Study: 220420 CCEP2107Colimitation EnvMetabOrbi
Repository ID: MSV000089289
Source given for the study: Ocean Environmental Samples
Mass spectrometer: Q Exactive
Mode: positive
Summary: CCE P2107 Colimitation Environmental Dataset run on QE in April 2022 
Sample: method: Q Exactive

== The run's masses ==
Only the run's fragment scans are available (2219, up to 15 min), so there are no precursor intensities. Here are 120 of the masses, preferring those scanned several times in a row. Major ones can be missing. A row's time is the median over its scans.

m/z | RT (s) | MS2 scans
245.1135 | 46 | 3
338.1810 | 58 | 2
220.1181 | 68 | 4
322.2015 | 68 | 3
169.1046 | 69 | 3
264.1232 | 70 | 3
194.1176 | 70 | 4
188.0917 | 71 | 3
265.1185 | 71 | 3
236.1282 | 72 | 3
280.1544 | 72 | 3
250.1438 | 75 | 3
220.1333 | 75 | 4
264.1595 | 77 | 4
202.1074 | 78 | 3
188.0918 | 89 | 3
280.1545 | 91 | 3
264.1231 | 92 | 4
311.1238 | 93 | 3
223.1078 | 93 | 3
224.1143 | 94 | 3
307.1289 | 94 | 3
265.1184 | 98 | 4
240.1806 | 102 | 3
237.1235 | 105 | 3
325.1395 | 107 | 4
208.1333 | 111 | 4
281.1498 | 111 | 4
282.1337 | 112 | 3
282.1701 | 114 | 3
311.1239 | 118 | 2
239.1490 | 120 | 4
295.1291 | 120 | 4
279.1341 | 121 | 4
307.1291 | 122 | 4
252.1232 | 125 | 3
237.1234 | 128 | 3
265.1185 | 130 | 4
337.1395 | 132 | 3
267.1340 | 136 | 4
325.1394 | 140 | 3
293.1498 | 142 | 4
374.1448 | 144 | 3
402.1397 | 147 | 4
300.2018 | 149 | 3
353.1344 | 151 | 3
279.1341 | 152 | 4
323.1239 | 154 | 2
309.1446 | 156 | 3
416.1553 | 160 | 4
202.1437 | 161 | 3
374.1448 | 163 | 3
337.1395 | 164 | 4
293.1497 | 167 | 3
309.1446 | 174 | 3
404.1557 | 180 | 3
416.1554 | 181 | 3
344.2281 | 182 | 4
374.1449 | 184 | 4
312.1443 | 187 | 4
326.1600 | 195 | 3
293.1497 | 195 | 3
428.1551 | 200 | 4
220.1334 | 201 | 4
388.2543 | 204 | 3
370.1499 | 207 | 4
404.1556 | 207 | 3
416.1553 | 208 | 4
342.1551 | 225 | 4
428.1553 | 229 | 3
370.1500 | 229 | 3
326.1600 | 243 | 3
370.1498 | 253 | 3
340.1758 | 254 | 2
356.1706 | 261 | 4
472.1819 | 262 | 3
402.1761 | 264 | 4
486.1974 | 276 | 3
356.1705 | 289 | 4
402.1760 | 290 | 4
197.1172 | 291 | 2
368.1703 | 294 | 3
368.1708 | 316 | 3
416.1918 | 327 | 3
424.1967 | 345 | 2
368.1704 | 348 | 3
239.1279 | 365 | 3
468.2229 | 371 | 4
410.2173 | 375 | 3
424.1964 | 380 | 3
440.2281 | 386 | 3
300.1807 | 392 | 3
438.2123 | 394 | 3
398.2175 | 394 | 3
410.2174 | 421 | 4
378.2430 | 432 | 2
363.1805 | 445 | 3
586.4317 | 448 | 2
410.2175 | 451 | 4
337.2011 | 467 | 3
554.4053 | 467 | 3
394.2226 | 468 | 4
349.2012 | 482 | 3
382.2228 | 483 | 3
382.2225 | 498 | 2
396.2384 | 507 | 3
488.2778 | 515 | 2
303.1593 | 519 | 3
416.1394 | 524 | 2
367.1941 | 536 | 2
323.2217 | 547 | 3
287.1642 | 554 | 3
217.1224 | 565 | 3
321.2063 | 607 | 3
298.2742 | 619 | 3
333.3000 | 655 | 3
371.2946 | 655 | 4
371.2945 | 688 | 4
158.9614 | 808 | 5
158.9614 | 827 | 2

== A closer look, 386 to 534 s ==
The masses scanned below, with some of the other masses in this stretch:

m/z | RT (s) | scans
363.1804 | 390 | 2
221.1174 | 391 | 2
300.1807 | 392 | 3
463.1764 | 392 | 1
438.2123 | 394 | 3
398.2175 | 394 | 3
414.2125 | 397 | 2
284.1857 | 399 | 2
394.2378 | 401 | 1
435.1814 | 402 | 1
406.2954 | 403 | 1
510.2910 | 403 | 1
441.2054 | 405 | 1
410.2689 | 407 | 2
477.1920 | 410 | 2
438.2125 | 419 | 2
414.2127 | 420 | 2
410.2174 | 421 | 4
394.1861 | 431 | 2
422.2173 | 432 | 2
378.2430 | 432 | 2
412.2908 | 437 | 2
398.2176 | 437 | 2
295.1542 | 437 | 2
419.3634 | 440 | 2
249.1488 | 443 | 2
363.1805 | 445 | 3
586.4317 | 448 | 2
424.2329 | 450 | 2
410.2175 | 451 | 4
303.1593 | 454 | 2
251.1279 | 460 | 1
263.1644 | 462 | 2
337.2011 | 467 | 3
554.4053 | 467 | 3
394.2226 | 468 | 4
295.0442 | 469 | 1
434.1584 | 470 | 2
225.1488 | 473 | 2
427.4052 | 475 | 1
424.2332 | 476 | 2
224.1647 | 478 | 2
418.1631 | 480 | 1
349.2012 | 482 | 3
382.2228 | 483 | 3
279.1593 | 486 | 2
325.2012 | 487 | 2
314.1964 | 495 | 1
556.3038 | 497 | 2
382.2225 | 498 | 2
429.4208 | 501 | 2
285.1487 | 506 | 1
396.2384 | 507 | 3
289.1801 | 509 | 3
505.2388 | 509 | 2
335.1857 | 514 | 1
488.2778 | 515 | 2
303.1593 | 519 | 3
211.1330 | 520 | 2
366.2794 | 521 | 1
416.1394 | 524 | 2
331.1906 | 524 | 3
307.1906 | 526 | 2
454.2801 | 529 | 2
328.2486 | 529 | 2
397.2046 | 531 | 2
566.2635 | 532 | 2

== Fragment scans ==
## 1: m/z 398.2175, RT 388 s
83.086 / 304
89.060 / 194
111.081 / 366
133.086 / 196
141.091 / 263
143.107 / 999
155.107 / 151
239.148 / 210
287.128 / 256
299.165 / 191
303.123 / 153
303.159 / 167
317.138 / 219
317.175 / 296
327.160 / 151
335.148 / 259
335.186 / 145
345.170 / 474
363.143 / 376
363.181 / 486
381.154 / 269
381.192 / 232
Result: Ion C20H32NO7+, likely [M+NH4]+ of C20H28O7; structure open.
Peaks: 83.086 C6H11+; 89.060 C4H9O2+; 111.081 C7H11O+; 141.091 C8H13O2+; 143.107 C8H15O2+; 155.107 C9H15O2+; 287.128 C17H19O4+; 299.165 C19H23O3+; 303.123 C17H19O5+; 303.159 C18H23O4+; 317.138 C18H21O5+; 317.175 C19H25O4+; 327.160 C20H23O4+; 335.186 C19H27O5+ loss of CH5NO2; 345.170 C20H25O5+ loss of 2 H2O + NH3; 363.181 C20H27O6+ loss of H2O + NH3; 381.192 C20H29O7+ loss of NH3

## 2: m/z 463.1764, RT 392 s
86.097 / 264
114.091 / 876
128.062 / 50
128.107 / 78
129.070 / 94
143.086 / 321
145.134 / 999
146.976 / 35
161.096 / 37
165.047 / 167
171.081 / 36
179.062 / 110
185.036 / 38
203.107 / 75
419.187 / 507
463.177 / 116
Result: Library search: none. Formula: undetermined. Mass differences fit CO2 to 419.187. By mass alone: 145.134 C7H17N2O+, 143.086 C11H11+, 129.070 C10H9+, 128.107 C7H14NO+, 114.091 C6H12NO+, 86.097 C5H12N+. Often a marker: 86.097 (leucine or isoleucine immonium); isomers are possible.

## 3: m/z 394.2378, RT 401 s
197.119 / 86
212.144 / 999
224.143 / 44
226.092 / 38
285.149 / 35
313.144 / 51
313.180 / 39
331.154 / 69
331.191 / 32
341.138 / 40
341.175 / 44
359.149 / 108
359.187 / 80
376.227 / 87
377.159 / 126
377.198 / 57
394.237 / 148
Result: Ion C25H32NO3+, likely [M+H]+ of C25H31NO3; structure open.
Peaks: 212.144 C15H18N+; 224.143 C16H18N+; 376.227 C25H30NO2+ loss of H2O; 394.237 precursor

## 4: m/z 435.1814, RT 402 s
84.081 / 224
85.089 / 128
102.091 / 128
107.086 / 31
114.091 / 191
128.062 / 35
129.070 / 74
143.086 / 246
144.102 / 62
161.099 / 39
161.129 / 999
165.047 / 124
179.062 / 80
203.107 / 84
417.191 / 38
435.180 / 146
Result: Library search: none. Tentative formulas, best first: C19H27N6O4S+, score 0.32. By mass alone: 161.129 C7H17N2O2+, 144.102 C7H14NO2+, 143.086 C11H11+, 129.070 C10H9+, 114.091 C6H12NO+, 102.091 C5H12NO+, 84.081 C5H10N+. Often a marker: 84.081 (lysine or pipecolate immonium); isomers are possible.

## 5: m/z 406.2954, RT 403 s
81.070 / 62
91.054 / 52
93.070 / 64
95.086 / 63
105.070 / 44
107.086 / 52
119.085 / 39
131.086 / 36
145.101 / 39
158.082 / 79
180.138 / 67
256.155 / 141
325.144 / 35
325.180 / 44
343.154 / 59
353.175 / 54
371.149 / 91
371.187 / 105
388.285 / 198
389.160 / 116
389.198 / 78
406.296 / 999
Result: Ion C24H40NO4+, likely [M+H]+ of C24H39NO4; structure open.
Peaks: 81.070 C6H9+; 91.054 C7H7+; 93.070 C7H9+; 95.086 C7H11+; 105.070 C8H9+; 107.086 C8H11+; 119.085 C9H11+; 131.086 C10H11+; 158.082 C7H12NO3+; 180.138 C11H18NO+; 256.155 C13H22NO4+; 388.285 C24H38NO3+ loss of H2O; 406.296 precursor

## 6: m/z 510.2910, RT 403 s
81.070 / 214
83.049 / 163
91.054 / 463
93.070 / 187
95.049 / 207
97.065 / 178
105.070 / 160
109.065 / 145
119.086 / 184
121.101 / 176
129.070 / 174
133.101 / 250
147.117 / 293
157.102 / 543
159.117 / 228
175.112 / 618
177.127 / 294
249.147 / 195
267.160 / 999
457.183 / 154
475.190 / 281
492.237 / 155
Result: Tentative composition C23H44NO11+.
Peaks: 81.070 C6H9+; 83.049 C5H7O+; 91.054 C7H7+; 93.070 C7H9+; 95.049 C6H7O+; 97.065 C6H9O+; 105.070 C8H9+; 109.065 C7H9O+; 119.086 C9H11+; 121.101 C9H13+; 129.070 C10H9+; 147.117 C11H15+; 157.102 C12H13+; 159.117 C12H15+; 175.112 C12H15O+; 177.127 C12H17O+; 267.160 C15H23O4+

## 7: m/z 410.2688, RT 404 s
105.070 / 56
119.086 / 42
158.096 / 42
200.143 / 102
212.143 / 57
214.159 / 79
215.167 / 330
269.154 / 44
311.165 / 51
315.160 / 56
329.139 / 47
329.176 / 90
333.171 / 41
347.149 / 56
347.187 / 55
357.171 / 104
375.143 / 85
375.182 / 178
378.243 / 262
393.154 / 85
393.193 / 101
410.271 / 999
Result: [M+H]+ of C26H35NO3; a weak lead is COC(=O)C=C1CCC2C3CC=C4C=C(N5CCCC5)CCC4(C)C3C(=O)CC12C or something close to it.
Peaks: 105.070 C8H9+; 119.086 C9H11+; 158.096 C11H12N+; 200.143 C14H18N+; 212.143 C15H18N+; 214.159 C15H20N+; 215.167 C15H21N+•; 269.154 C18H21O2+; 311.165 C20H23O3+ loss of C6H13N; 378.243 C25H32NO2+ loss of CH4O; 410.271 precursor
Ranked candidates for C26H35NO3 [M+H]+: 0.16 COC(=O)C=C1CCC2C3CC=C4C=C(N5CCCC5)CCC4(C)C3C(=O)CC12C; 0.84 other

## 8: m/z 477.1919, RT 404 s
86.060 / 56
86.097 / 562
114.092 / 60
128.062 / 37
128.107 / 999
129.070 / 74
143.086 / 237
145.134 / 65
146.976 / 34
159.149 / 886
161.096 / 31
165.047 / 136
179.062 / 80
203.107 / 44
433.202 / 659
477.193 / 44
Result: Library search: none. Tentative formulas, best first: C22H35Cl2N2O5+, score 0.17. Mass differences fit CO2 to 433.202. By mass alone: 159.149 C8H19N2O+, 145.134 C7H17N2O+, 143.086 C11H11+, 129.070 C10H9+, 128.107 C7H14NO+, 114.092 C6H12NO+, 86.097 C5H12N+, 86.060 C4H8NO+. Often a marker: 86.097 (leucine or isoleucine immonium); isomers are possible.

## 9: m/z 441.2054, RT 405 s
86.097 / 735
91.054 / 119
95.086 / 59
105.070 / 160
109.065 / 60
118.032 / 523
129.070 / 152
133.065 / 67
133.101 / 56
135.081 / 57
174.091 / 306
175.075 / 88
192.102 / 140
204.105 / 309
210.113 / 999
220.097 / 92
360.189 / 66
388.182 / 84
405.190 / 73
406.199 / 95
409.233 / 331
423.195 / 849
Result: Ion formula C21H33N2O6S+; adduct and structure open.
Peaks: 86.097 C5H12N+; 91.054 C7H7+; 95.086 C7H11+; 105.070 C8H9+; 109.065 C7H9O+; 118.032 C4H8NOS+; 129.070 C10H9+; 133.065 C9H9O+; 135.081 C9H11O+; 174.091 C11H12NO+; 175.075 C11H11O2+; 192.102 C11H14NO2+; 204.105 C9H18NO2S+; 210.113 C11H16NO3+; 220.097 C12H14NO3+; 409.233 C21H33N2O6+ loss of S; 423.195 C21H31N2O5S+ loss of H2O

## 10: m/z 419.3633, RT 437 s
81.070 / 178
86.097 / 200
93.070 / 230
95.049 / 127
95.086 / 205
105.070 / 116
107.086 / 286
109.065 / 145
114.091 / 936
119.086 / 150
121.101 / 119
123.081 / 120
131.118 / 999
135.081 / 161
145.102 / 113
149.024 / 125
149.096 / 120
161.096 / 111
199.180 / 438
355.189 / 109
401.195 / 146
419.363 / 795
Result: Ion C26H47N2O2+, likely [M+H]+ of C26H46N2O2; structure open.
Peaks: 81.070 C6H9+; 86.097 C5H12N+; 93.070 C7H9+; 95.049 C6H7O+; 95.086 C7H11+; 105.070 C8H9+; 107.086 C8H11+; 109.065 C7H9O+; 114.091 C6H12NO+; 119.086 C9H11+; 121.101 C9H13+; 123.081 C8H11O+; 131.118 C6H15N2O+; 135.081 C9H11O+; 149.096 C10H13O+; 161.096 C11H13O+; 199.180 C11H23N2O+; 419.363 precursor

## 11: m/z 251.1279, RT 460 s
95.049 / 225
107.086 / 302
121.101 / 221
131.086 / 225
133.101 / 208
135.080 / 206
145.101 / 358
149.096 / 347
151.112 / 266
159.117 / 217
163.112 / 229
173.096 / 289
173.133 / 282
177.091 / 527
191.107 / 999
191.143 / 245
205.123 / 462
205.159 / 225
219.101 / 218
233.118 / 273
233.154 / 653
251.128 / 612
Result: Ion C14H19O4+, likely [M+H]+ of C14H18O4; structure open.
Peaks: 95.049 C6H7O+; 107.086 C8H11+; 121.101 C9H13+; 131.086 C10H11+; 135.080 C9H11O+; 149.096 C10H13O+; 151.112 C10H15O+; 159.117 C12H15+ loss of C2H4O4; 163.112 C11H15O+ loss of C3H4O3; 173.096 C12H13O+ loss of C2H6O3; 173.133 C13H17+ loss of CH2O4; 177.091 C11H13O2+ loss of C3H6O2; 191.107 C12H15O2+ loss of C2H4O2; 205.123 C13H17O2+ loss of CH2O2; 219.101 C13H15O3+ loss of CH4O; 233.118 C14H17O3+ loss of H2O; 251.128 precursor

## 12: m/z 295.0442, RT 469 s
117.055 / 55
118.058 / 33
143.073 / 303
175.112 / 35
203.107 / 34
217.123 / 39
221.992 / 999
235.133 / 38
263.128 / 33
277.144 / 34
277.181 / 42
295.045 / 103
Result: Ion C13H16BrN2O+, likely [M+H]+ of C13H15BrN2O; structure open. Class: Indoles and derivatives.
Peaks: 143.073 C10H9N+•; 221.992 C10H9BrN+ loss of C3H7NO; 295.045 precursor

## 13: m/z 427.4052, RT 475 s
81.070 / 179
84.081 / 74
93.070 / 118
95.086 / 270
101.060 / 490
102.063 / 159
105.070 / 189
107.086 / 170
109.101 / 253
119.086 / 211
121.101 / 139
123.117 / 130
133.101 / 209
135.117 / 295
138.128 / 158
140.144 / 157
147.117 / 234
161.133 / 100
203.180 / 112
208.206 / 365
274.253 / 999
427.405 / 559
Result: Ion C29H51N2+, likely [M+H]+ of C29H50N2; structure open.
Peaks: 81.070 C6H9+; 84.081 C5H10N+; 93.070 C7H9+; 95.086 C7H11+; 105.070 C8H9+; 107.086 C8H11+; 109.101 C8H13+; 119.086 C9H11+; 121.101 C9H13+; 123.117 C9H15+; 135.117 C10H15+; 138.128 C9H16N+; 140.144 C9H18N+; 147.117 C11H15+; 161.133 C12H17+; 203.180 C15H23+; 208.206 C14H26N+; 274.253 C19H32N+; 427.405 precursor

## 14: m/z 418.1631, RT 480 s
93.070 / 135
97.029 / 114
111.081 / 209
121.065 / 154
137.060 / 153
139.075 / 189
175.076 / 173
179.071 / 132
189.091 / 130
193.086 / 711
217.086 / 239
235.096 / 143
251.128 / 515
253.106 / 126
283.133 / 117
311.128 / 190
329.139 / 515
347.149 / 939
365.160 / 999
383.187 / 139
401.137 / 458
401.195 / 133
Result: Ion formula C19H29ClNO7+; adduct and structure open.
Peaks: 93.070 C7H9+; 97.029 C5H5O2+; 111.081 C7H11O+; 121.065 C8H9O+; 137.060 C8H9O2+; 139.075 C8H11O2+; 175.076 C11H11O2+; 179.071 C10H11O3+; 189.091 C12H13O2+; 193.086 C11H13O3+; 217.086 C13H13O3+; 235.096 C13H15O4+; 251.128 C14H19O4+; 283.133 C18H19O3+; 311.128 C16H22ClNO3+•; 329.139 C16H24ClNO4+•; 347.149 C16H26ClNO5+•; 401.137 C19H26ClO7+ loss of NH3

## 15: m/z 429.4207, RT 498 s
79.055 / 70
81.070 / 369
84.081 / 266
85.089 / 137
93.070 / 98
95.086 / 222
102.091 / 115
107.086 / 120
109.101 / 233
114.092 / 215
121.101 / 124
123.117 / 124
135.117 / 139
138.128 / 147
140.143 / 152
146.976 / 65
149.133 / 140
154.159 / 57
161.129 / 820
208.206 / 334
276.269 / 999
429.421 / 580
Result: Ion C29H53N2+, likely [M+H]+ of C29H52N2; structure open.
Peaks: 79.055 C6H7+; 81.070 C6H9+; 84.081 C5H10N+; 93.070 C7H9+; 95.086 C7H11+; 107.086 C8H11+; 109.101 C8H13+; 121.101 C9H13+; 123.117 C9H15+; 135.117 C10H15+; 138.128 C9H16N+; 140.143 C9H18N+; 149.133 C11H17+; 154.159 C10H20N+; 208.206 C14H26N+; 276.269 C19H34N+; 429.421 precursor
Ranked candidates for C29H52N2 [M+H]+: 0.19 CC(C)=CCNCCCCN(CC=C(C)C)CC1C(C)=CCC2C(C)(C)CCCC12C; 0.10 CC(C)=CCCC(C)=CCCC(C)=CCNCCCCNCC=C(C)CCC=C(C)C (in silico); 0.71 other

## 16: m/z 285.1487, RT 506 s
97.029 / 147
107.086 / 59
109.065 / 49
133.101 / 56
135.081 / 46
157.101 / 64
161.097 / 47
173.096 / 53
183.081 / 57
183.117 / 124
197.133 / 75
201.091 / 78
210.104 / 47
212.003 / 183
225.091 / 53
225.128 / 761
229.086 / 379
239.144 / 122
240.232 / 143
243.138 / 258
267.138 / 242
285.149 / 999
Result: Ion formula C18H21O3+; adduct and structure open.
Peaks: 97.029 C5H5O2+; 107.086 C8H11+; 109.065 C7H9O+; 135.081 C9H11O+; 157.101 C12H13+; 161.097 C11H13O+; 173.096 C12H13O+; 183.081 C13H11O+; 183.117 C14H15+; 197.133 C15H17+ loss of C3H4O3; 201.091 C13H13O2+ loss of C5H8O; 225.091 C15H13O2+ loss of C3H8O; 225.128 C16H17O+ loss of C2H4O2; 229.086 C14H13O3+ loss of C4H8; 239.144 C17H19O+ loss of CH2O2; 243.138 C16H19O2+ loss of C2H2O; 267.138 C18H19O2+ loss of H2O; 285.149 precursor

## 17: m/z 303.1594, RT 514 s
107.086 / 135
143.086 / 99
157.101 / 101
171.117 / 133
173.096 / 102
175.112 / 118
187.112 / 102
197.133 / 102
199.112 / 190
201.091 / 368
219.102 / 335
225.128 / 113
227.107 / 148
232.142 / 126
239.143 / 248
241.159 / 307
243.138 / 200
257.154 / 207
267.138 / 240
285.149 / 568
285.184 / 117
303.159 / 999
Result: Ion formula C18H23O4+; adduct and structure open.
Peaks: 107.086 C8H11+; 143.086 C11H11+; 157.101 C12H13+; 171.117 C13H15+; 173.096 C12H13O+; 175.112 C12H15O+; 187.112 C13H15O+; 197.133 C15H17+; 199.112 C14H15O+; 201.091 C13H13O2+; 219.102 C13H15O3+ loss of C5H8O; 225.128 C16H17O+ loss of C2H6O3; 227.107 C15H15O2+ loss of C3H8O2; 239.143 C17H19O+ loss of CH2O2 + H2O; 241.159 C17H21O+ loss of CH2O3; 243.138 C16H19O2+ loss of C2H4O2; 257.154 C17H21O2+ loss of CH2O2; 267.138 C18H19O2+ loss of 2 H2O; 285.149 C18H21O3+ loss of H2O; 303.159 precursor

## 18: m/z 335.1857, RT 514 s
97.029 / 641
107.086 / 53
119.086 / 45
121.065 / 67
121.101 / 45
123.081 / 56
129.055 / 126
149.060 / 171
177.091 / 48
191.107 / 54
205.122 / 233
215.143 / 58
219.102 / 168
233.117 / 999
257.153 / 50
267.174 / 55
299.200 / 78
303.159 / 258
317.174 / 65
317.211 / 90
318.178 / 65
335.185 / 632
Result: Ion formula C19H27O5+; adduct and structure open.
Peaks: 97.029 C5H5O2+; 107.086 C8H11+; 119.086 C9H11+; 121.065 C8H9O+; 121.101 C9H13+; 123.081 C8H11O+; 129.055 C6H9O3+; 149.060 C9H9O2+; 177.091 C11H13O2+; 191.107 C12H15O2+; 205.122 C13H17O2+; 215.143 C15H19O+; 219.102 C13H15O3+; 233.117 C14H17O3+; 257.153 C17H21O2+ loss of C2H6O3; 303.159 C18H23O4+ loss of CH4O; 335.185 precursor

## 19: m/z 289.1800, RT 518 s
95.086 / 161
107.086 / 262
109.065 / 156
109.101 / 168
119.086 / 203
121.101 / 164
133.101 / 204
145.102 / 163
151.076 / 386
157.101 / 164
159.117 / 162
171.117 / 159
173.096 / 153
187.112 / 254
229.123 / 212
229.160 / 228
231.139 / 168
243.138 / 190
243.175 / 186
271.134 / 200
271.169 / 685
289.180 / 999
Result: Ion formula C18H25O3+; adduct and structure open.
Peaks: 95.086 C7H11+; 107.086 C8H11+; 109.065 C7H9O+; 109.101 C8H13+; 119.086 C9H11+; 121.101 C9H13+; 151.076 C9H11O2+; 157.101 C12H13+; 159.117 C12H15+; 171.117 C13H15+; 173.096 C12H13O+; 187.112 C13H15O+; 229.123 C15H17O2+ loss of C3H8O; 229.160 C16H21O+ loss of C2H4O2; 231.139 C15H19O2+ loss of C3H6O; 243.138 C16H19O2+ loss of C2H6O; 243.175 C17H23O+ loss of CH2O2; 271.169 C18H23O2+ loss of H2O; 289.180 precursor

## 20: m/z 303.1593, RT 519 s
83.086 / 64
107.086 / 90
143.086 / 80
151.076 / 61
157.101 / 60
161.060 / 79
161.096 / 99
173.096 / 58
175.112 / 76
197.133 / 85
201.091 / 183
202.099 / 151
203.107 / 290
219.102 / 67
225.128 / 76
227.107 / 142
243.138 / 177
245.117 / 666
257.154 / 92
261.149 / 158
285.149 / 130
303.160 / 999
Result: Ion formula C18H23O4+; adduct and structure open.
Peaks: 83.086 C6H11+; 107.086 C8H11+; 143.086 C11H11+; 151.076 C9H11O2+; 157.101 C12H13+; 161.060 C10H9O2+; 161.096 C11H13O+; 173.096 C12H13O+; 175.112 C12H15O+; 197.133 C15H17+; 201.091 C13H13O2+; 202.099 C13H14O2+•; 203.107 C13H15O2+; 219.102 C13H15O3+ loss of C5H8O; 225.128 C16H17O+ loss of C2H6O3; 227.107 C15H15O2+ loss of C3H8O2; 243.138 C16H19O2+ loss of C2H4O2; 245.117 C15H17O3+ loss of C3H6O; 257.154 C17H21O2+ loss of CH2O2; 261.149 C16H21O3+ loss of C2H2O; 285.149 C18H21O3+ loss of H2O; 303.160 precursor

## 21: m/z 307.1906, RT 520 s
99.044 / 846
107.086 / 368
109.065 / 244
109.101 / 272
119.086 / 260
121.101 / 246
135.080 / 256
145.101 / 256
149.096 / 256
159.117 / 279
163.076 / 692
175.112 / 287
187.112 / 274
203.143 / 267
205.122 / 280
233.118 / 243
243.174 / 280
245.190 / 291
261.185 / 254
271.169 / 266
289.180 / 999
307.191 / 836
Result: Ion formula C18H27O4+; adduct and structure open.
Peaks: 99.044 C5H7O2+; 107.086 C8H11+; 109.065 C7H9O+; 109.101 C8H13+; 119.086 C9H11+; 121.101 C9H13+; 135.080 C9H11O+; 149.096 C10H13O+; 159.117 C12H15+; 163.076 C10H11O2+; 175.112 C12H15O+; 187.112 C13H15O+; 203.143 C14H19O+; 205.122 C13H17O2+; 233.118 C14H17O3+ loss of C4H10O; 243.174 C17H23O+ loss of CH2O2 + H2O; 245.190 C17H25O+ loss of CH2O3; 261.185 C17H25O2+ loss of CH2O2; 271.169 C18H23O2+ loss of 2 H2O; 289.180 C18H25O3+ loss of H2O; 307.191 precursor

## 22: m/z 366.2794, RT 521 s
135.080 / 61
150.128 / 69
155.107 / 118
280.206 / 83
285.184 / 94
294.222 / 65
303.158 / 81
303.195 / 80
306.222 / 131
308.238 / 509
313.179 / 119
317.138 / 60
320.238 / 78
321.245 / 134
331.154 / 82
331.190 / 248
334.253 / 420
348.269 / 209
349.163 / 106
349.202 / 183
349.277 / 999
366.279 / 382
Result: Ion C25H36NO+, likely [M+H]+ of C25H35NO; structure open.
Peaks: 135.080 C9H11O+; 150.128 C10H16N+; 280.206 C20H26N+ loss of C5H10O; 294.222 C21H28N+ loss of C4H8O; 306.222 C22H28N+ loss of C3H8O; 308.238 C22H30N+ loss of C3H6O; 320.238 C23H30N+ loss of C2H6O; 321.245 C23H31N+•; 334.253 C24H32N+ loss of CH4O; 348.269 C25H34N+ loss of H2O; 349.277 C25H35N+•; 366.279 precursor
Ranked candidates for C25H35NO [M+H]+: 0.13 CC1=C2CC34CCC(C)C2(CC1)C3(C)CC#CCC1CCCC12C[N+]2([O-])C4 (in silico); 0.87 other

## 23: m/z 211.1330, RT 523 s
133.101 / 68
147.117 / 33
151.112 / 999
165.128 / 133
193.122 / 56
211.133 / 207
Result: Ion C12H19O3+, likely [M+H]+ of C12H18O3; structure open.
Peaks: 151.112 C10H15O+ loss of C2H4O2; 165.128 C11H17O+ loss of CH2O2; 193.122 C12H17O2+ loss of H2O; 211.133 precursor
Ranked candidates for C12H18O3 [M+H]+: 0.21 Jasmonic acid, CCC=CCC1C(=O)CCC1CC(=O)O; 0.09 CCCc1oc(CCC(=O)O)c(C)c1C (in silico); 0.70 other

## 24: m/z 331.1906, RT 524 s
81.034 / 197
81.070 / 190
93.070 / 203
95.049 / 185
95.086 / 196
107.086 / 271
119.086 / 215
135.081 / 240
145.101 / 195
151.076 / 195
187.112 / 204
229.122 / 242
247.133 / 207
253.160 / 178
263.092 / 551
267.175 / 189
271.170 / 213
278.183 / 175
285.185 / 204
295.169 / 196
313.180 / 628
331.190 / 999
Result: Ion formula C20H27O4+; adduct and structure open.
Peaks: 81.034 C5H5O+; 81.070 C6H9+; 93.070 C7H9+; 95.049 C6H7O+; 95.086 C7H11+; 107.086 C8H11+; 119.086 C9H11+; 135.081 C9H11O+; 151.076 C9H11O2+; 187.112 C13H15O+; 229.122 C15H17O2+; 247.133 C15H19O3+ loss of C5H8O; 253.160 C18H21O+ loss of C2H6O3; 267.175 C19H23O+ loss of CH2O2 + H2O; 271.170 C18H23O2+ loss of C2H4O2; 285.185 C19H25O2+ loss of CH2O2; 295.169 C20H23O2+ loss of 2 H2O; 313.180 C20H25O3+ loss of H2O; 331.190 precursor

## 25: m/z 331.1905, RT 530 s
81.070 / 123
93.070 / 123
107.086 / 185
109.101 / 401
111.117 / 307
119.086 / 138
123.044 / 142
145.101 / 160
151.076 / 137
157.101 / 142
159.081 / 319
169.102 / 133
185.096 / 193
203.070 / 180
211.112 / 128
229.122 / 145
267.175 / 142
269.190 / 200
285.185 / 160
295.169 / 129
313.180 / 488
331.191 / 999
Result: Ion formula C20H27O4+; adduct and structure open.
Peaks: 81.070 C6H9+; 93.070 C7H9+; 107.086 C8H11+; 109.101 C8H13+; 111.117 C8H15+; 119.086 C9H11+; 123.044 C7H7O2+; 151.076 C9H11O2+; 157.101 C12H13+; 159.081 C11H11O+; 169.102 C13H13+; 185.096 C13H13O+; 203.070 C12H11O3+; 211.112 C15H15O+; 229.122 C15H17O2+; 267.175 C19H23O+ loss of CH2O2 + H2O; 269.190 C19H25O+ loss of CH2O3; 285.185 C19H25O2+ loss of CH2O2; 295.169 C20H23O2+ loss of 2 H2O; 313.180 C20H25O3+ loss of H2O; 331.191 precursor

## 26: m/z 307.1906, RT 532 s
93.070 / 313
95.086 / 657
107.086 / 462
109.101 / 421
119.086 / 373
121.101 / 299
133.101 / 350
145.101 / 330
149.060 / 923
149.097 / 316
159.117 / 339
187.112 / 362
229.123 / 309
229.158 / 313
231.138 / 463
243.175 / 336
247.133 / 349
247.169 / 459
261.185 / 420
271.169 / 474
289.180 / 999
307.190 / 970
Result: Ion formula C18H27O4+; adduct and structure open.
Peaks: 93.070 C7H9+; 95.086 C7H11+; 107.086 C8H11+; 109.101 C8H13+; 119.086 C9H11+; 121.101 C9H13+; 149.060 C9H9O2+; 149.097 C10H13O+; 159.117 C12H15+; 187.112 C13H15O+; 229.123 C15H17O2+; 229.158 C16H21O+ loss of C2H6O3; 231.138 C15H19O2+ loss of C3H8O2; 243.175 C17H23O+ loss of CH2O2 + H2O; 247.133 C15H19O3+ loss of C3H8O; 247.169 C16H23O2+ loss of C2H4O2; 261.185 C17H25O2+ loss of CH2O2; 271.169 C18H23O2+ loss of 2 H2O; 289.180 C18H25O3+ loss of H2O; 307.190 precursor

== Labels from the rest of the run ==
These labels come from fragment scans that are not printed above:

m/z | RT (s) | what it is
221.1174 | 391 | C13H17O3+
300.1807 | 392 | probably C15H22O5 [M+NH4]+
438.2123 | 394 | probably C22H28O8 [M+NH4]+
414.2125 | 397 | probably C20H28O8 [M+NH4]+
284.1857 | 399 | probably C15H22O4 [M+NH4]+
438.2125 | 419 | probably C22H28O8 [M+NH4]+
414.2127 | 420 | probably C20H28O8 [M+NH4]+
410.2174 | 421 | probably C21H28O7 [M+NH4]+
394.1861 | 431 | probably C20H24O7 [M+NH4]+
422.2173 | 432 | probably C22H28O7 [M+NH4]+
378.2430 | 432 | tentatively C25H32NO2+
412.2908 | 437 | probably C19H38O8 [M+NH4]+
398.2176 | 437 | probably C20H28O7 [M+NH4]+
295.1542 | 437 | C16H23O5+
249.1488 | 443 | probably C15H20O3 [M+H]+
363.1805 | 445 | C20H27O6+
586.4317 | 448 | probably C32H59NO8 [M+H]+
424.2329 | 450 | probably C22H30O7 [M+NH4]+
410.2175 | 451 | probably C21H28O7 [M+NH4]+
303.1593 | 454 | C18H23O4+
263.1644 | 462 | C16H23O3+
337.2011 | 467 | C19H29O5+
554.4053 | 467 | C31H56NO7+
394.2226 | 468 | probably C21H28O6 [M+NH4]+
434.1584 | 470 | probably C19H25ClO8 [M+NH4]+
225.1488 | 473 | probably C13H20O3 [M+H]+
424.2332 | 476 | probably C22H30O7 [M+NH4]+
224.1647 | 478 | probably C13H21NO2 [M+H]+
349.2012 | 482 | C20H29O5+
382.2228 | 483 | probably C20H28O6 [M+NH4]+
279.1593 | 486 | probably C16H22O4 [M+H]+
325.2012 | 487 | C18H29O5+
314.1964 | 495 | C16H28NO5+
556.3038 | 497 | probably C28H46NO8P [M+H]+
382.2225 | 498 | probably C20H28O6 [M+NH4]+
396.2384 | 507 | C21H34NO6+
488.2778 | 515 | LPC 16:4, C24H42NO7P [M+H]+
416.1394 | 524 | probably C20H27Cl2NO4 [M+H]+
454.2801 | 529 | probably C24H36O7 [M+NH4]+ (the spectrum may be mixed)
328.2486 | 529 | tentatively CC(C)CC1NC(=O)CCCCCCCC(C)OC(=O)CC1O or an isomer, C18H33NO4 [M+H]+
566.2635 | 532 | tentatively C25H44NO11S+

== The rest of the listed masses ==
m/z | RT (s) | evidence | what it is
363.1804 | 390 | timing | probably [M+H-H2O]+ of the molecule that gives 398.2175 (C20H28O7)
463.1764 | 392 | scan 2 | unknown
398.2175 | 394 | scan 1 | probably C20H28O7 [M+NH4]+
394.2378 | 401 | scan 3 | probably C25H31NO3 [M+H]+
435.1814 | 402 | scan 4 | unknown
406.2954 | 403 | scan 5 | probably C24H39NO4 [M+H]+
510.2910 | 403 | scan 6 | tentatively C23H44NO11+
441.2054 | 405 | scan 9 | C21H33N2O6S+
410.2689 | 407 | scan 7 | tentatively COC(=O)C=C1CCC2C3CC=C4C=C(N5CCCC5)CCC4(C)C3C(=O)CC12C or an isomer, C26H35NO3 [M+H]+
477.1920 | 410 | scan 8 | unknown
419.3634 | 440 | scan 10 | probably C26H46N2O2 [M+H]+
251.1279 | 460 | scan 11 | probably C14H18O4 [M+H]+
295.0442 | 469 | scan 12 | probably C13H15BrN2O [M+H]+
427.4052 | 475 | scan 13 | probably C29H50N2 [M+H]+
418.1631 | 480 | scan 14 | C19H29ClNO7+
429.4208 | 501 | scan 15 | probably C29H52N2 [M+H]+
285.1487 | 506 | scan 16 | C18H21O3+
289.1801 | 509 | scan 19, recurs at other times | C18H25O3+ (perhaps background, or a peak's tail)
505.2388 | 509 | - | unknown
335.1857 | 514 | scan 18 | C19H27O5+
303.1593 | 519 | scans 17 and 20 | C18H23O4+
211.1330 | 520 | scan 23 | probably C12H18O3 [M+H]+
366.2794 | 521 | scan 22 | probably C25H35NO [M+H]+
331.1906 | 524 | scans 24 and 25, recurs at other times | C20H27O4+ (perhaps background, or a peak's tail)
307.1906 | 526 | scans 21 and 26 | C18H27O4+
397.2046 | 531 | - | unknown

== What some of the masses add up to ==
- At 394 s, 2 masses probably come from one molecule, C20H28O7: 398.2175 [M+NH4]+ and 363.1804 [M+H-H2O]+.